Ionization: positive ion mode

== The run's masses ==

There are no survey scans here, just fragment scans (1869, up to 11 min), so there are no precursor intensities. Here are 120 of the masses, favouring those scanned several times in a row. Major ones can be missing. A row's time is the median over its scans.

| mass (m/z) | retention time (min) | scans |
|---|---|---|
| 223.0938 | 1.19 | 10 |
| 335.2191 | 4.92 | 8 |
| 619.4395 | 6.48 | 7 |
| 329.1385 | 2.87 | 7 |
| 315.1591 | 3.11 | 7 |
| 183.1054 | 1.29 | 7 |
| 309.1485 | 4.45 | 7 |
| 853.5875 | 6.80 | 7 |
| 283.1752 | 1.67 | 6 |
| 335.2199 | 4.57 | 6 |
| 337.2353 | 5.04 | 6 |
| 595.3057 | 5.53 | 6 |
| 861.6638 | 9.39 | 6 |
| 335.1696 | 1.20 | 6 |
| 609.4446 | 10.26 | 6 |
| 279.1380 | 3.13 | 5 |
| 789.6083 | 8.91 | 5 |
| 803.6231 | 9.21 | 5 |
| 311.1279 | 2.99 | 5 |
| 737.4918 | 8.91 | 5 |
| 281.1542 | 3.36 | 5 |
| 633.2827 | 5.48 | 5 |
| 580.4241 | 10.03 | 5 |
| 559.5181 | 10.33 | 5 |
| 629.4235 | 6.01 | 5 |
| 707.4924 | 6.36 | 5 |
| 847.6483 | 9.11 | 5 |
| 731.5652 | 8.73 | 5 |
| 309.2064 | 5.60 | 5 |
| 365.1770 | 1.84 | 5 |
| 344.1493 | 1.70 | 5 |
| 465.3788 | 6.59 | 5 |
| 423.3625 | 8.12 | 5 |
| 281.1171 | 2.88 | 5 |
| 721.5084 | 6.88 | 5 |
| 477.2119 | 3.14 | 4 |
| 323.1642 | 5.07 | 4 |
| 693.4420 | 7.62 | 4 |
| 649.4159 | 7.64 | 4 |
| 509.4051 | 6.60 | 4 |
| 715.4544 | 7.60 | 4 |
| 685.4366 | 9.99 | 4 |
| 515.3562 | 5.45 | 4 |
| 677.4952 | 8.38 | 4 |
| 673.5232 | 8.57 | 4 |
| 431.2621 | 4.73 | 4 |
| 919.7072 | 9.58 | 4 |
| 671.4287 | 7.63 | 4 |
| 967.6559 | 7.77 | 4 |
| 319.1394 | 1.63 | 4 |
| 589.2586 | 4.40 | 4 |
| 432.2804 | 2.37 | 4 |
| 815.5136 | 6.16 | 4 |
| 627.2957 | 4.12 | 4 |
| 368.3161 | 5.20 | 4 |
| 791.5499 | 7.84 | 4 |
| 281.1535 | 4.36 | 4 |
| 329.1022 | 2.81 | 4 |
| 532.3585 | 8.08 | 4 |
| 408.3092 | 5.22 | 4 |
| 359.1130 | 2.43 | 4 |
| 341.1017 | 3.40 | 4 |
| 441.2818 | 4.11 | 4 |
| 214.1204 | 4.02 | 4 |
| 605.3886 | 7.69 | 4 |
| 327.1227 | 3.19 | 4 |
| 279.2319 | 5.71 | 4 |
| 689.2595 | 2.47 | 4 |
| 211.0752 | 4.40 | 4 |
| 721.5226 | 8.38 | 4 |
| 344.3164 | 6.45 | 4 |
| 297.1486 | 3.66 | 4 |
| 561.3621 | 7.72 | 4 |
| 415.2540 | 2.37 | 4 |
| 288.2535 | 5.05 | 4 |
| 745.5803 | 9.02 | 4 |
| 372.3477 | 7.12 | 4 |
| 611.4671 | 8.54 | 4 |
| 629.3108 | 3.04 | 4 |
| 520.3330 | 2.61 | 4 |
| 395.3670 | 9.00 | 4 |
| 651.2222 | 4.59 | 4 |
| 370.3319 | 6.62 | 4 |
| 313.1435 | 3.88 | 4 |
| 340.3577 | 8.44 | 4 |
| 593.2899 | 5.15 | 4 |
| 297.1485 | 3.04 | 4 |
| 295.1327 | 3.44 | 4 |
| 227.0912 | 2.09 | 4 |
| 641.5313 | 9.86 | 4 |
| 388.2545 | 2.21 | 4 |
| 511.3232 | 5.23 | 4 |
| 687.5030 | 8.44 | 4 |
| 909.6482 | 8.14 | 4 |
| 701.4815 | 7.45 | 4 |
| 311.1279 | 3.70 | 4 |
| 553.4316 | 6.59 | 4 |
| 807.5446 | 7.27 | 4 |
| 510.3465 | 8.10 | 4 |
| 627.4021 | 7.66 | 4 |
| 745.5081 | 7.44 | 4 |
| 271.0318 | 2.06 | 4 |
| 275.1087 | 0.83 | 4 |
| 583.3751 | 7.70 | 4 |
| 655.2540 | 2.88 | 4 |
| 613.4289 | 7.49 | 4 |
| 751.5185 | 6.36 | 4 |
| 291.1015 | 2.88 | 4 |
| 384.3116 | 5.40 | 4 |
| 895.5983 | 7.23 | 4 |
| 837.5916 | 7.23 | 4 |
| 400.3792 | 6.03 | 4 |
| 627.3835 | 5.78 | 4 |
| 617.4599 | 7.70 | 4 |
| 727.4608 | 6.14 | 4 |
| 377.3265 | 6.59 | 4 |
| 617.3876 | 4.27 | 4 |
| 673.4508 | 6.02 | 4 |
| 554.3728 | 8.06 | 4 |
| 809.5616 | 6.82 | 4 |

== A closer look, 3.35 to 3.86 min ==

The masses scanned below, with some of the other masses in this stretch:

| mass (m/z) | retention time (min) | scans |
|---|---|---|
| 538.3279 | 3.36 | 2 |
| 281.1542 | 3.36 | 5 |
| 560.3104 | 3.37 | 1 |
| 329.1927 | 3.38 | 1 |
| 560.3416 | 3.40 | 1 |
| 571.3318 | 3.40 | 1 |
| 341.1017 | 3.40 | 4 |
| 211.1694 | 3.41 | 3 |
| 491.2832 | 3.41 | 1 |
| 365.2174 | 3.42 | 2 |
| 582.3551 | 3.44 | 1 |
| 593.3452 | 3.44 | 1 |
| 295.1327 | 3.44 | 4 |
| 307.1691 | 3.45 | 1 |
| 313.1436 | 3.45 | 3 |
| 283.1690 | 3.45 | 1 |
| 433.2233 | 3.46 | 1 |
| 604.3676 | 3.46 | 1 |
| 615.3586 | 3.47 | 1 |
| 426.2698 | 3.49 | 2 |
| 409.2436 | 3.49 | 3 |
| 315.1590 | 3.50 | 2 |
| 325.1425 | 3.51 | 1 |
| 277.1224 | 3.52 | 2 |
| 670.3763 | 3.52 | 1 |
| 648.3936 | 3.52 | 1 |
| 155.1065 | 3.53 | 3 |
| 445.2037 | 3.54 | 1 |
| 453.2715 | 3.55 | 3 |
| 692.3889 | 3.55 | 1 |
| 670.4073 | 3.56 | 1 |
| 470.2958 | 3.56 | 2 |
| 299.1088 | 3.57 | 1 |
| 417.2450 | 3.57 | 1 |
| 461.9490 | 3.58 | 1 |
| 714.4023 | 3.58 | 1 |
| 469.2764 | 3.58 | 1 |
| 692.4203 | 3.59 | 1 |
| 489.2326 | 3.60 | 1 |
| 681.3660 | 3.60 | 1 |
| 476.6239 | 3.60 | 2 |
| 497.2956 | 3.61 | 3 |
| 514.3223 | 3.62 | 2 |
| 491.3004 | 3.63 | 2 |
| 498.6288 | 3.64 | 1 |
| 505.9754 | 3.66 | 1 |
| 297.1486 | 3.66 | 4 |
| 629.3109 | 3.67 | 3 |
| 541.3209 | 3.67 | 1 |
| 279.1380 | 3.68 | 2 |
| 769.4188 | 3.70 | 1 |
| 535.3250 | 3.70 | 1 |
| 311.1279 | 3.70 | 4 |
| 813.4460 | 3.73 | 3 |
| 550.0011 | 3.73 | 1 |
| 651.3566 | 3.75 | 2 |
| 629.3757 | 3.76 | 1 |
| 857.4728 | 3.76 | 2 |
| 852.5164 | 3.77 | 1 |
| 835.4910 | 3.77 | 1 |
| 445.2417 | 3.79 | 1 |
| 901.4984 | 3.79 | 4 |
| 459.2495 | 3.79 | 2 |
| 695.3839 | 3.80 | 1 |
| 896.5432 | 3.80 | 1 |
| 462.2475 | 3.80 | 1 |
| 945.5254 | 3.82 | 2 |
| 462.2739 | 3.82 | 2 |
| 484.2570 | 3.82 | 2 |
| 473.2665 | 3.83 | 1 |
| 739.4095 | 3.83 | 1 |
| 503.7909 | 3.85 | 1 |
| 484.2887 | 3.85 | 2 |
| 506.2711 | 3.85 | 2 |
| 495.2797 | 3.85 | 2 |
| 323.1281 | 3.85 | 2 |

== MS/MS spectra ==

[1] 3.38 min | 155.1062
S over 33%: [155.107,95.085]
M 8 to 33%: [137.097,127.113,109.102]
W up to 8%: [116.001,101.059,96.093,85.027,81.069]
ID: Ion C9H15O2+, likely [M+H]+ of C9H14O2; structure open. This scan alone may not settle the call.
Peak assignments:
81.069 C6H9+ (loss of C3H6O2)
95.085 C7H11+ (loss of C2H4O2)
101.059 C5H9O2+ (loss of C4H6)
155.107 C9H15O2+ precursor

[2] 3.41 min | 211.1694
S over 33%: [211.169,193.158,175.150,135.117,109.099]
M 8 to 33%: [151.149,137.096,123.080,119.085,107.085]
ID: Ion C13H23O2+, likely [M+H]+ of C13H22O2; structure open. This scan alone may not settle the call.
Peak assignments:
107.085 C8H11+
123.080 C8H11O+ (loss of C5H12O)
135.117 C10H15+ (loss of C3H8O2)
137.096 C9H13O+ (loss of C4H10O)
193.158 C13H21O+ (loss of H2O)
211.169 C13H23O2+ precursor

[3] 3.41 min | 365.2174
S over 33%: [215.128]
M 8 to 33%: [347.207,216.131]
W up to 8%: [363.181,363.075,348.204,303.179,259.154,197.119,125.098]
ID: Best ion formula, uncertain: C17H33O8+. Another ion of the same compound would help confirm this.
Peak assignments:
215.128 C11H19O4+
303.179 C15H27O6+ (loss of C2H6O2)
347.207 C17H31O7+ (loss of H2O)

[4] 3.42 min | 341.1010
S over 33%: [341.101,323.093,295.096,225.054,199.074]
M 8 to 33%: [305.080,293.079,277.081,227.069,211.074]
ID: Ion C19H17O6+, likely [M+H]+ of C19H16O6; structure open.
Peak assignments:
199.074 C13H11O2+
225.054 C14H9O3+
227.069 C14H11O3+
293.079 C18H13O4+ (loss of CH4O2)
295.096 C18H15O4+ (loss of CH2O2)
305.080 C19H13O4+ (loss of 2 H2O)
341.101 C19H17O6+ precursor

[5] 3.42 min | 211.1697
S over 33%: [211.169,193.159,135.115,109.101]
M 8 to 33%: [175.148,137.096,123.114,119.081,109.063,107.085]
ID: Ion C13H23O2+, likely [M+H]+ of C13H22O2; structure open.
Peak assignments:
107.085 C8H11+
109.101 C8H13+
137.096 C9H13O+ (loss of C4H10O)
175.148 C13H19+ (loss of 2 H2O)
193.159 C13H21O+ (loss of H2O)
211.169 C13H23O2+ precursor

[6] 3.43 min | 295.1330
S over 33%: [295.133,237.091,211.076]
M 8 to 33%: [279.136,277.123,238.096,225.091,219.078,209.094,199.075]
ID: The ion is C19H19O3+. This scan alone may not settle the call.
Peak assignments:
199.075 C13H11O2+ (loss of C6H8O)
225.091 C15H13O2+ (loss of C4H6O)
237.091 C16H13O2+ (loss of C3H6O)
295.133 C19H19O3+ precursor

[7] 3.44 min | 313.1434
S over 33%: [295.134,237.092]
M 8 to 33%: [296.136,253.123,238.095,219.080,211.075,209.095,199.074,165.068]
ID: Ion C19H21O4+, likely [M+H]+ of C19H20O4; structure open.
Peak assignments:
199.074 C13H11O2+
209.095 C15H13O+
211.075 C14H11O2+
219.080 C16H11O+
237.092 C16H13O2+ (loss of C3H8O2)
253.123 C17H17O2+ (loss of C2H4O2)
Structure candidates for C19H20O4 [M+H]+, most likely first:
O=C1CCc2ccc(O)c(c2)-c2cc(ccc2O)CCC(O)C1, p=37%
none of these, p=63%

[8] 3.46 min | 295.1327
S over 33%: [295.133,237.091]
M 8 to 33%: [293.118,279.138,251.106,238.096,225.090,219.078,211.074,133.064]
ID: Appears at about the same time as scan 7, and the two masses fit one molecule, C19H20O4, as [M+H]+ there and [M+H-H2O]+ here. So this ion is probably C19H19O3+.
Peak assignments:
133.064 C9H9O+
211.074 C14H11O2+ (loss of C5H8O)
225.090 C15H13O2+ (loss of C4H6O)
237.091 C16H13O2+ (loss of C3H6O)
251.106 C17H15O2+ (loss of C2H4O)
295.133 C19H19O3+ precursor
Structure candidates for C19H18O3 [M+H]+, most likely first:
O=C1C=CCCc2ccc(O)c(c2)-c2cc(ccc2O)CC1, p=23%
O=C1C=CCCCc2ccc(O)c(c2)-c2cc(ccc2O)C1, p=12%
none of these, p=65%

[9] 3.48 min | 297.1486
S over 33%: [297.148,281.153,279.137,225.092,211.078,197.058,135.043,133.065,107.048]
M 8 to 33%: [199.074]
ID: The ion is C19H21O3+.

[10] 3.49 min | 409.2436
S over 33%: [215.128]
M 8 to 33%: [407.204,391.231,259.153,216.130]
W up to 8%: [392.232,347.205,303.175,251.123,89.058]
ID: Tentatively C#CCOCCOCCOCCOCCOCCOCCOCCOCCO or a related isomer (C19H36O9, [M+H]+). This scan alone may not settle the call.
Peak assignments:
215.128 C11H19O4+
259.153 C13H23O5+
347.205 C17H31O7+ (loss of C2H6O2)
391.231 C19H35O8+ (loss of H2O)
Structure candidates for C19H36O9 [M+H]+, most likely first:
C#CCOCCOCCOCCOCCOCCOCCOCCOCCO, p=31%
CC(C)=CC(=O)OCCOCCOCCOCCOCCOCCOCCO, p=4%
none of these, p=65%

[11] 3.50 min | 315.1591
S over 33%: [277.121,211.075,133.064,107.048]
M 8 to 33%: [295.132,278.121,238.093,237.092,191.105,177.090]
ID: [M+H]+ of C19H22O4; probably Platyphyllonol, O=C(CCc1ccc(O)cc1)CC(O)CCc1ccc(O)cc1 or a near isomer.
Peak assignments:
107.048 C7H7O+
133.064 C9H9O+
177.090 C11H13O2+
211.075 C14H11O2+
Structure candidates for C19H22O4 [M+H]+, most likely first:
Platyphyllonol, O=C(CCc1ccc(O)cc1)CC(O)CCc1ccc(O)cc1, p=14%
Oc1ccc(C=CCCC(O)CCc2ccc(O)c(O)c2)cc1, p=5%
none of these, p=81%

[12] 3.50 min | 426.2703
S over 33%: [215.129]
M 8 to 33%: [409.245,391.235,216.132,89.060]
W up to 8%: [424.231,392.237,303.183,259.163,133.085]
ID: Elutes with scan 10, and the two masses fit one molecule, C19H36O9, as [M+H]+ there and [M+NH4]+ here. That would make the ion C19H40NO9+.

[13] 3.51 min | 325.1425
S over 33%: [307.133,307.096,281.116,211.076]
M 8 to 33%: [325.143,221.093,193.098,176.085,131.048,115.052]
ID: Best ion formula, uncertain: C20H21O4+. Possibly formed in the source.

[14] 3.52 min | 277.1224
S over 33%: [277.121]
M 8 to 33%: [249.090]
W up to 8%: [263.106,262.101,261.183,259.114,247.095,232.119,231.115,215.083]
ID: Best ion formula, uncertain: C19H17O2+. This scan alone may not settle the call.

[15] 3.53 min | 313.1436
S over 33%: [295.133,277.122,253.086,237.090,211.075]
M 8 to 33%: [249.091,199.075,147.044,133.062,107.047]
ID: Ion C19H21O4+, likely [M+H]+ of C19H20O4; structure open.
Peak assignments:
147.044 C9H7O2+
199.075 C13H11O2+
211.075 C14H11O2+
237.090 C16H13O2+ (loss of C3H8O2)
249.091 C17H13O2+
253.086 C16H13O3+ (loss of C3H8O)
277.122 C19H17O2+ (loss of 2 H2O)
295.133 C19H19O3+ (loss of H2O)
Structure candidates for C19H20O4 [M+H]+, most likely first:
O=C1CCc2ccc(O)c(c2)-c2cc(ccc2O)CCC(O)C1, p=26%
none of these, p=74%

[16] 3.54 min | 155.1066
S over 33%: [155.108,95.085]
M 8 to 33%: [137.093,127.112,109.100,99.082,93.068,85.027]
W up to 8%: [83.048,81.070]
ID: Ion C9H15O2+, likely [M+H]+ of C9H14O2; structure open. This scan alone may not settle the call.
Peak assignments:
81.070 C6H9+ (loss of C3H6O2)
83.048 C5H7O+ (loss of C4H8O)
85.027 C4H5O2+ (loss of C5H10)
95.085 C7H11+ (loss of C2H4O2)
109.100 C8H13+ (loss of CH2O2)
127.112 C8H15O+ (loss of CO)
155.108 C9H15O2+ precursor

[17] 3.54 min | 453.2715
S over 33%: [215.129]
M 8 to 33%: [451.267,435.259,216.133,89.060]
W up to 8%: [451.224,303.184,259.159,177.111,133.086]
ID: Best ion formula, uncertain: C21H41O10+. This scan alone may not settle the call.

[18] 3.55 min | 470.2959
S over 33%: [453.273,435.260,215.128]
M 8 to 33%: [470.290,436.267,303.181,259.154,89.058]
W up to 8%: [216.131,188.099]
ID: Ion C21H44NO10+, likely [M+NH4]+ of C21H40O10; structure open. This scan alone may not settle the call.
Peak assignments:
215.128 C11H19O4+
435.260 C21H39O9+ (loss of H2O + NH3)
470.290 C21H44NO10+ precursor
Structure candidates for C21H40O10 [M+NH4]+, most likely first:
O=C(O)CCCCCCCC(=O)OCCOCCOCCOCCOCCOCCO (in silico), p=14%
none of these, p=86%

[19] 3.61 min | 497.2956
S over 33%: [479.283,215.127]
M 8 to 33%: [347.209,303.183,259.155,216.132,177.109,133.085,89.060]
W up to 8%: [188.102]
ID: Best ion formula, uncertain: C23H45O11+. This scan alone may not settle the call.
Peak assignments:
89.060 C4H9O2+
133.085 C6H13O3+
215.127 C11H19O4+
259.155 C13H23O5+
479.283 C23H43O10+ (loss of H2O)
Structure candidates for C23H44O11 [M+H]+, most likely first:
C#CCOCCOCCOCCOCCOCCOCCOCCOCCOCCOCCO, p=13%
none of these, p=87%

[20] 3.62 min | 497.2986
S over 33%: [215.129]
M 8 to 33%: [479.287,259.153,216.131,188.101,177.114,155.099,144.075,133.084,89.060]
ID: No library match. Formula: undetermined. Mass differences fit H2O to 479.287. By mass alone: 89.060 C4H9O2+. Commonly read as 89.060 (polyethylene glycol unit), though other structures fit.

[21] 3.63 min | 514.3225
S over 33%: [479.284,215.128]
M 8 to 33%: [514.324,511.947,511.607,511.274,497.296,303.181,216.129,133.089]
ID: Ion C23H48NO11+, likely [M+NH4]+ of C23H44O11; structure open. This scan alone may not settle the call.
Peak assignments:
215.128 C11H19O4+
479.284 C23H43O10+ (loss of H2O + NH3)
497.296 C23H45O11+ (loss of NH3)
514.324 C23H48NO11+ precursor
Structure candidates for C23H44O11 [M+NH4]+, most likely first:
O=C(O)CCCCCCCC(=O)OCCOCCOCCOCCOCCOCCOCCO (in silico), p=16%
none of these, p=84%

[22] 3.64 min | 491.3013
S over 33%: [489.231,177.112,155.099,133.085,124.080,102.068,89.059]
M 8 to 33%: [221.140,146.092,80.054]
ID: Best ion formula, uncertain: C28H43O7+. This scan alone may not settle the call.

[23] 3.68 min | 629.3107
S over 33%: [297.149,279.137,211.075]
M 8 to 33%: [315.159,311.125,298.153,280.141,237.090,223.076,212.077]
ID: The ion is C38H45O8+.
Peak assignments:
211.075 C14H11O2+
237.090 C16H13O2+
279.137 C19H19O2+
297.149 C19H21O3+
315.159 C19H23O4+

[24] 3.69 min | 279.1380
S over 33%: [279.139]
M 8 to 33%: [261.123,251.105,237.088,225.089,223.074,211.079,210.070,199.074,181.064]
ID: Best ion formula, uncertain: C19H19O2+.

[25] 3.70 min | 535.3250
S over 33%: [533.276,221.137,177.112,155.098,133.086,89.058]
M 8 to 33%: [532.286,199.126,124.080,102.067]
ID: Best ion formula, uncertain: C30H47O8+. This scan alone may not settle the call. Some main peaks are unassigned, so the spectrum may be mixed.

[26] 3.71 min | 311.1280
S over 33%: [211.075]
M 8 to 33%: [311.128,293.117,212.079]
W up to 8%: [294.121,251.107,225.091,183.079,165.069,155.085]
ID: Ion C19H19O4+, likely [M+H]+ of C19H18O4; structure open.
Peak assignments:
165.069 C13H9+
211.075 C14H11O2+
225.091 C15H13O2+ (loss of C4H6O2)
293.117 C19H17O3+ (loss of H2O)
311.128 C19H19O4+ precursor
Structure candidates for C19H18O4 [M+H]+, most likely first:
O=C1CCc2ccc(O)c(c2)-c2cc(ccc2O)CCC(=O)C1 (in silico), p=7%
O=C1C=CC(O)Cc2ccc(O)c(c2)-c2cc(ccc2O)CC1, p=6%
none of these, p=87%

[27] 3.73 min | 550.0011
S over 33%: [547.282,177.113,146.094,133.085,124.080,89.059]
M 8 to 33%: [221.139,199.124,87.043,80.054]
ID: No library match. Formula: undetermined. By mass alone: 89.059 C4H9O2+, 87.043 C4H7O2+. Commonly read as 89.059 (polyethylene glycol unit), though other structures fit.

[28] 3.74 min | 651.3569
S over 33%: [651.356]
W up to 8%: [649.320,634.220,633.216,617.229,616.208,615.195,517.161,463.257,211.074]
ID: The ion is C29H56NaO14+. Another ion of the same compound would help confirm this.

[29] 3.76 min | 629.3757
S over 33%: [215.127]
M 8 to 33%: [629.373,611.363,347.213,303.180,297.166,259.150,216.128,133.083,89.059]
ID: Ion C29H57O14+, likely [M+H]+ of C29H56O14; structure open. This scan alone may not settle the call.
Peak assignments:
89.059 C4H9O2+
215.127 C11H19O4+
303.180 C15H27O6+
611.363 C29H55O13+ (loss of H2O)
629.373 C29H57O14+ precursor
Structure candidates for C29H56O14 [M+H]+, most likely first:
O=C(O)CCCCCCCC(=O)OCCOCCOCCOCCOCCOCCOCCOCCOCCOCCO (in silico), p=16%
none of these, p=84%

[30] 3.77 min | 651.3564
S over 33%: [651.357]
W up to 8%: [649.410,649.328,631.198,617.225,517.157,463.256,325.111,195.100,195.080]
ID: Elutes with scan 29, and the two masses fit one molecule, C29H56O14, as [M+H]+ there and [M+Na]+ here. That would make the ion C29H56NaO14+.

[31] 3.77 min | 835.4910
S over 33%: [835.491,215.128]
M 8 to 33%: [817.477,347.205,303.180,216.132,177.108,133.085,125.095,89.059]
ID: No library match. Formula: undetermined. Mass differences fit H2O to 817.477. By mass alone: 89.059 C4H9O2+. Commonly read as 89.059 (polyethylene glycol unit), though other structures fit.

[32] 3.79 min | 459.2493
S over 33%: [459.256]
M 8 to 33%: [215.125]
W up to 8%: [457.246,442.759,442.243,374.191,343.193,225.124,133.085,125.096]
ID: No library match. Formula: undetermined. By mass alone: 125.096 C8H13O+.

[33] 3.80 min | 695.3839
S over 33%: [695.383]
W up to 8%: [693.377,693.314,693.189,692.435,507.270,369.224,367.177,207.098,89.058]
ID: The ion is C31H60NaO15+. Another ion of the same compound would help confirm this.

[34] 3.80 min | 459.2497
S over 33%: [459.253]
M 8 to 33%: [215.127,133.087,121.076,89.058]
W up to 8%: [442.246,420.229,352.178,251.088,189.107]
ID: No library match. Formula: undetermined. By mass alone: 121.076 C7H9N2+.

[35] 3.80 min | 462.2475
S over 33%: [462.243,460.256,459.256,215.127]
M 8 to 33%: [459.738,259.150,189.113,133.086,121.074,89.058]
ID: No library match. Formula: undetermined. By mass alone: 133.086 C6H13O3+. Commonly read as 133.086 (polyethylene glycol unit), though other structures fit.

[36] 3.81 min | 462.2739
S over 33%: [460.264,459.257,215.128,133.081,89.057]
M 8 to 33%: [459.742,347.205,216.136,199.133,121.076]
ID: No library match. Formula: undetermined. By mass alone: 121.076 C7H9N2+.

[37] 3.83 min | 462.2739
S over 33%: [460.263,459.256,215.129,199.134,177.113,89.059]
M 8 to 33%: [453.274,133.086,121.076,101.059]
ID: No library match. Formula: undetermined. By mass alone: 133.086 C6H13O3+, 121.076 C7H9N2+, 89.059 C4H9O2+. Commonly read as 133.086 (polyethylene glycol unit), 89.059 (polyethylene glycol unit), though other structures fit.

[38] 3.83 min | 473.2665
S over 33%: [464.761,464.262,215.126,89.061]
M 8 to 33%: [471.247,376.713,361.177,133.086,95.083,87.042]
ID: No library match. Formula: undetermined. By mass alone: 133.086 C6H13O3+. Commonly read as 133.086 (polyethylene glycol unit), though other structures fit.

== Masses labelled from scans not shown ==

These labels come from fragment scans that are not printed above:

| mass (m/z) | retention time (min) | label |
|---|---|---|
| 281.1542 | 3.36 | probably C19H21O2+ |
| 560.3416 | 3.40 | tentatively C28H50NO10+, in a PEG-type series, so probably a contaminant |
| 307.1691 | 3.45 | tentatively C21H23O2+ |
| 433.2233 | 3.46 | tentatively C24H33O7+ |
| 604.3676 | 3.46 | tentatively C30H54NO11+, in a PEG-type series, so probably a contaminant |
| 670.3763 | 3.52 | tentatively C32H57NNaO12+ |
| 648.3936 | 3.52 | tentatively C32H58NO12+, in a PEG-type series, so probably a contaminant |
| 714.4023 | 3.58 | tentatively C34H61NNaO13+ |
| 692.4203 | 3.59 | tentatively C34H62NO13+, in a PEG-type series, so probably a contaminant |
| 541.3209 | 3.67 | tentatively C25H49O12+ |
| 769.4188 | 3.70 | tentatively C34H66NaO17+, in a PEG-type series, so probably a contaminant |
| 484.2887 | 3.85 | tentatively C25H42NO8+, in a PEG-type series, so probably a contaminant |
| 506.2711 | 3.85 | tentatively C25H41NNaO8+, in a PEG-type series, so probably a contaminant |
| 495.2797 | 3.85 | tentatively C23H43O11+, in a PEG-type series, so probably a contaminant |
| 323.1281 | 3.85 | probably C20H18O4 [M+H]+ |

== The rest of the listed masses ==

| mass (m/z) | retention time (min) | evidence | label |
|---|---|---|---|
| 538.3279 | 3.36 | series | probably a PEG-type polymer or detergent, one of a series 44.026 Da apart in neutral mass |
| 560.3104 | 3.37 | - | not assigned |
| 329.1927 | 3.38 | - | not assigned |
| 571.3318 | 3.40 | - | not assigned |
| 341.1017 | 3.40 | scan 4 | probably C19H16O6 [M+H]+ |
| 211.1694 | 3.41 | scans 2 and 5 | probably C13H22O2 [M+H]+ |
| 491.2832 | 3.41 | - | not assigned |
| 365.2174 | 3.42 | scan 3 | tentatively C17H33O8+ |
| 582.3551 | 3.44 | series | probably a PEG-type polymer or detergent, one of a series 44.026 Da apart in neutral mass |
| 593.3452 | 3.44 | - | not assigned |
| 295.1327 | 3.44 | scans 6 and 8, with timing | probably [M+H-H2O]+ of the molecule that gives 313.1436 (C19H20O4) |
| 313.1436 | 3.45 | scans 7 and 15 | probably C19H20O4 [M+H]+ |
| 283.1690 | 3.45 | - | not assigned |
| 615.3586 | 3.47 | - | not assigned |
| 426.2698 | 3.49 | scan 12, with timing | probably [M+NH4]+ of the molecule that gives 409.2436 (tentatively C#CCOCCOCCOCCOCCOCCOCCOCCOCCO or an isomer), usually a lab contaminant |
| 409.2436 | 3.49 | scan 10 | tentatively C#CCOCCOCCOCCOCCOCCOCCOCCOCCO or an isomer, C19H36O9 [M+H]+, usually a lab contaminant |
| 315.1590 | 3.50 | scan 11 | likely Platyphyllonol or an isomer, C19H22O4 [M+H]+ |
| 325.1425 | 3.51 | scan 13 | tentatively C20H21O4+ |
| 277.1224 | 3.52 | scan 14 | tentatively C19H17O2+ |
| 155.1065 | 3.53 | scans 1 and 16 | probably C9H14O2 [M+H]+ |
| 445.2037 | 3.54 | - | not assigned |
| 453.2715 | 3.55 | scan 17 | tentatively C21H41O10+ |
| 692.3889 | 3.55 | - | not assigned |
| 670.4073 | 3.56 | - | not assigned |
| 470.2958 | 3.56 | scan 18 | probably C21H40O10 [M+NH4]+ |
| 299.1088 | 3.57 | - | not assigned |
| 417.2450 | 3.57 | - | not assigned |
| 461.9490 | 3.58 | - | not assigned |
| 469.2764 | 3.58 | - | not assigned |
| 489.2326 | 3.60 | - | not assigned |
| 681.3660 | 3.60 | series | probably a PEG-type polymer or detergent, one of a series 44.026 Da apart in neutral mass |
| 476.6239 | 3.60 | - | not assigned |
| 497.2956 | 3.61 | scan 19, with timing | probably [M+H]+ of the molecule that gives 514.3223 (C23H44O11) |
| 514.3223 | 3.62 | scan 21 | probably C23H44O11 [M+NH4]+ |
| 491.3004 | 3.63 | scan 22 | tentatively C28H43O7+ |
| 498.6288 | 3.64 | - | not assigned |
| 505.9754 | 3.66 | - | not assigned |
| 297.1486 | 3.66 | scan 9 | probably C19H21O3+ |
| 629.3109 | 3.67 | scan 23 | C38H45O8+ |
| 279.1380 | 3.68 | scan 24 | tentatively C19H19O2+ |
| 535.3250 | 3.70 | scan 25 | tentatively C30H47O8+ (the spectrum may be mixed) |
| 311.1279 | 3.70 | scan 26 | probably C19H18O4 [M+H]+ |
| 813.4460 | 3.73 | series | probably a PEG-type polymer or detergent, one of a series 44.026 Da apart in neutral mass |
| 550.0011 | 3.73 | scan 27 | not assigned |
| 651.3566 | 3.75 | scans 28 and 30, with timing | probably [M+Na]+ of the molecule that gives 629.3757 (C29H56O14) |
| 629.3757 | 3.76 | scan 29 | probably C29H56O14 [M+H]+ |
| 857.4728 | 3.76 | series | probably a PEG-type polymer or detergent, one of a series 44.026 Da apart in neutral mass |
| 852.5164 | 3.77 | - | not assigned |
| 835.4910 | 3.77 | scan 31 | not assigned |
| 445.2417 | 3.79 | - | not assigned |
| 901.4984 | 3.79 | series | probably a PEG-type polymer or detergent, one of a series 44.026 Da apart in neutral mass |
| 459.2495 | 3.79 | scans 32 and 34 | not assigned |
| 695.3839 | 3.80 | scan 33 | probably C31H60NaO15+ |
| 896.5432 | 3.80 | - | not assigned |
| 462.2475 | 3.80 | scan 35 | not assigned |
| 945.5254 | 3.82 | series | probably a PEG-type polymer or detergent, one of a series 44.026 Da apart in neutral mass |
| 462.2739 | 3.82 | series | probably a PEG-type polymer or detergent, one of a series 44.026 Da apart in neutral mass |
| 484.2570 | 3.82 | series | probably a PEG-type polymer or detergent, one of a series 44.026 Da apart in neutral mass |
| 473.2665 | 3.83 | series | probably a PEG-type polymer or detergent, one of a series 44.026 Da apart in neutral mass |
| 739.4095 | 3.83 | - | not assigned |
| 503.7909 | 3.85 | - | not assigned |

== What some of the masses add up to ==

- At 3.45 min, 2 masses probably come from one molecule, C19H20O4: 313.1436 [M+H]+ and 295.1327 [M+H-H2O]+.
- At 3.49 min, 2 masses probably come from one molecule, tentatively C#CCOCCOCCOCCOCCOCCOCCOCCOCCO or an isomer (C19H36O9), usually a lab contaminant: 409.2436 [M+H]+ and 426.2698 [M+NH4]+.
- At 3.62 min, 2 masses probably come from one molecule, C23H44O11: 514.3223 [M+NH4]+ and 497.2956 [M+H]+.
- At 3.76 min, 2 masses probably come from one molecule, C29H56O14: 629.3757 [M+H]+ and 651.3566 [M+Na]+.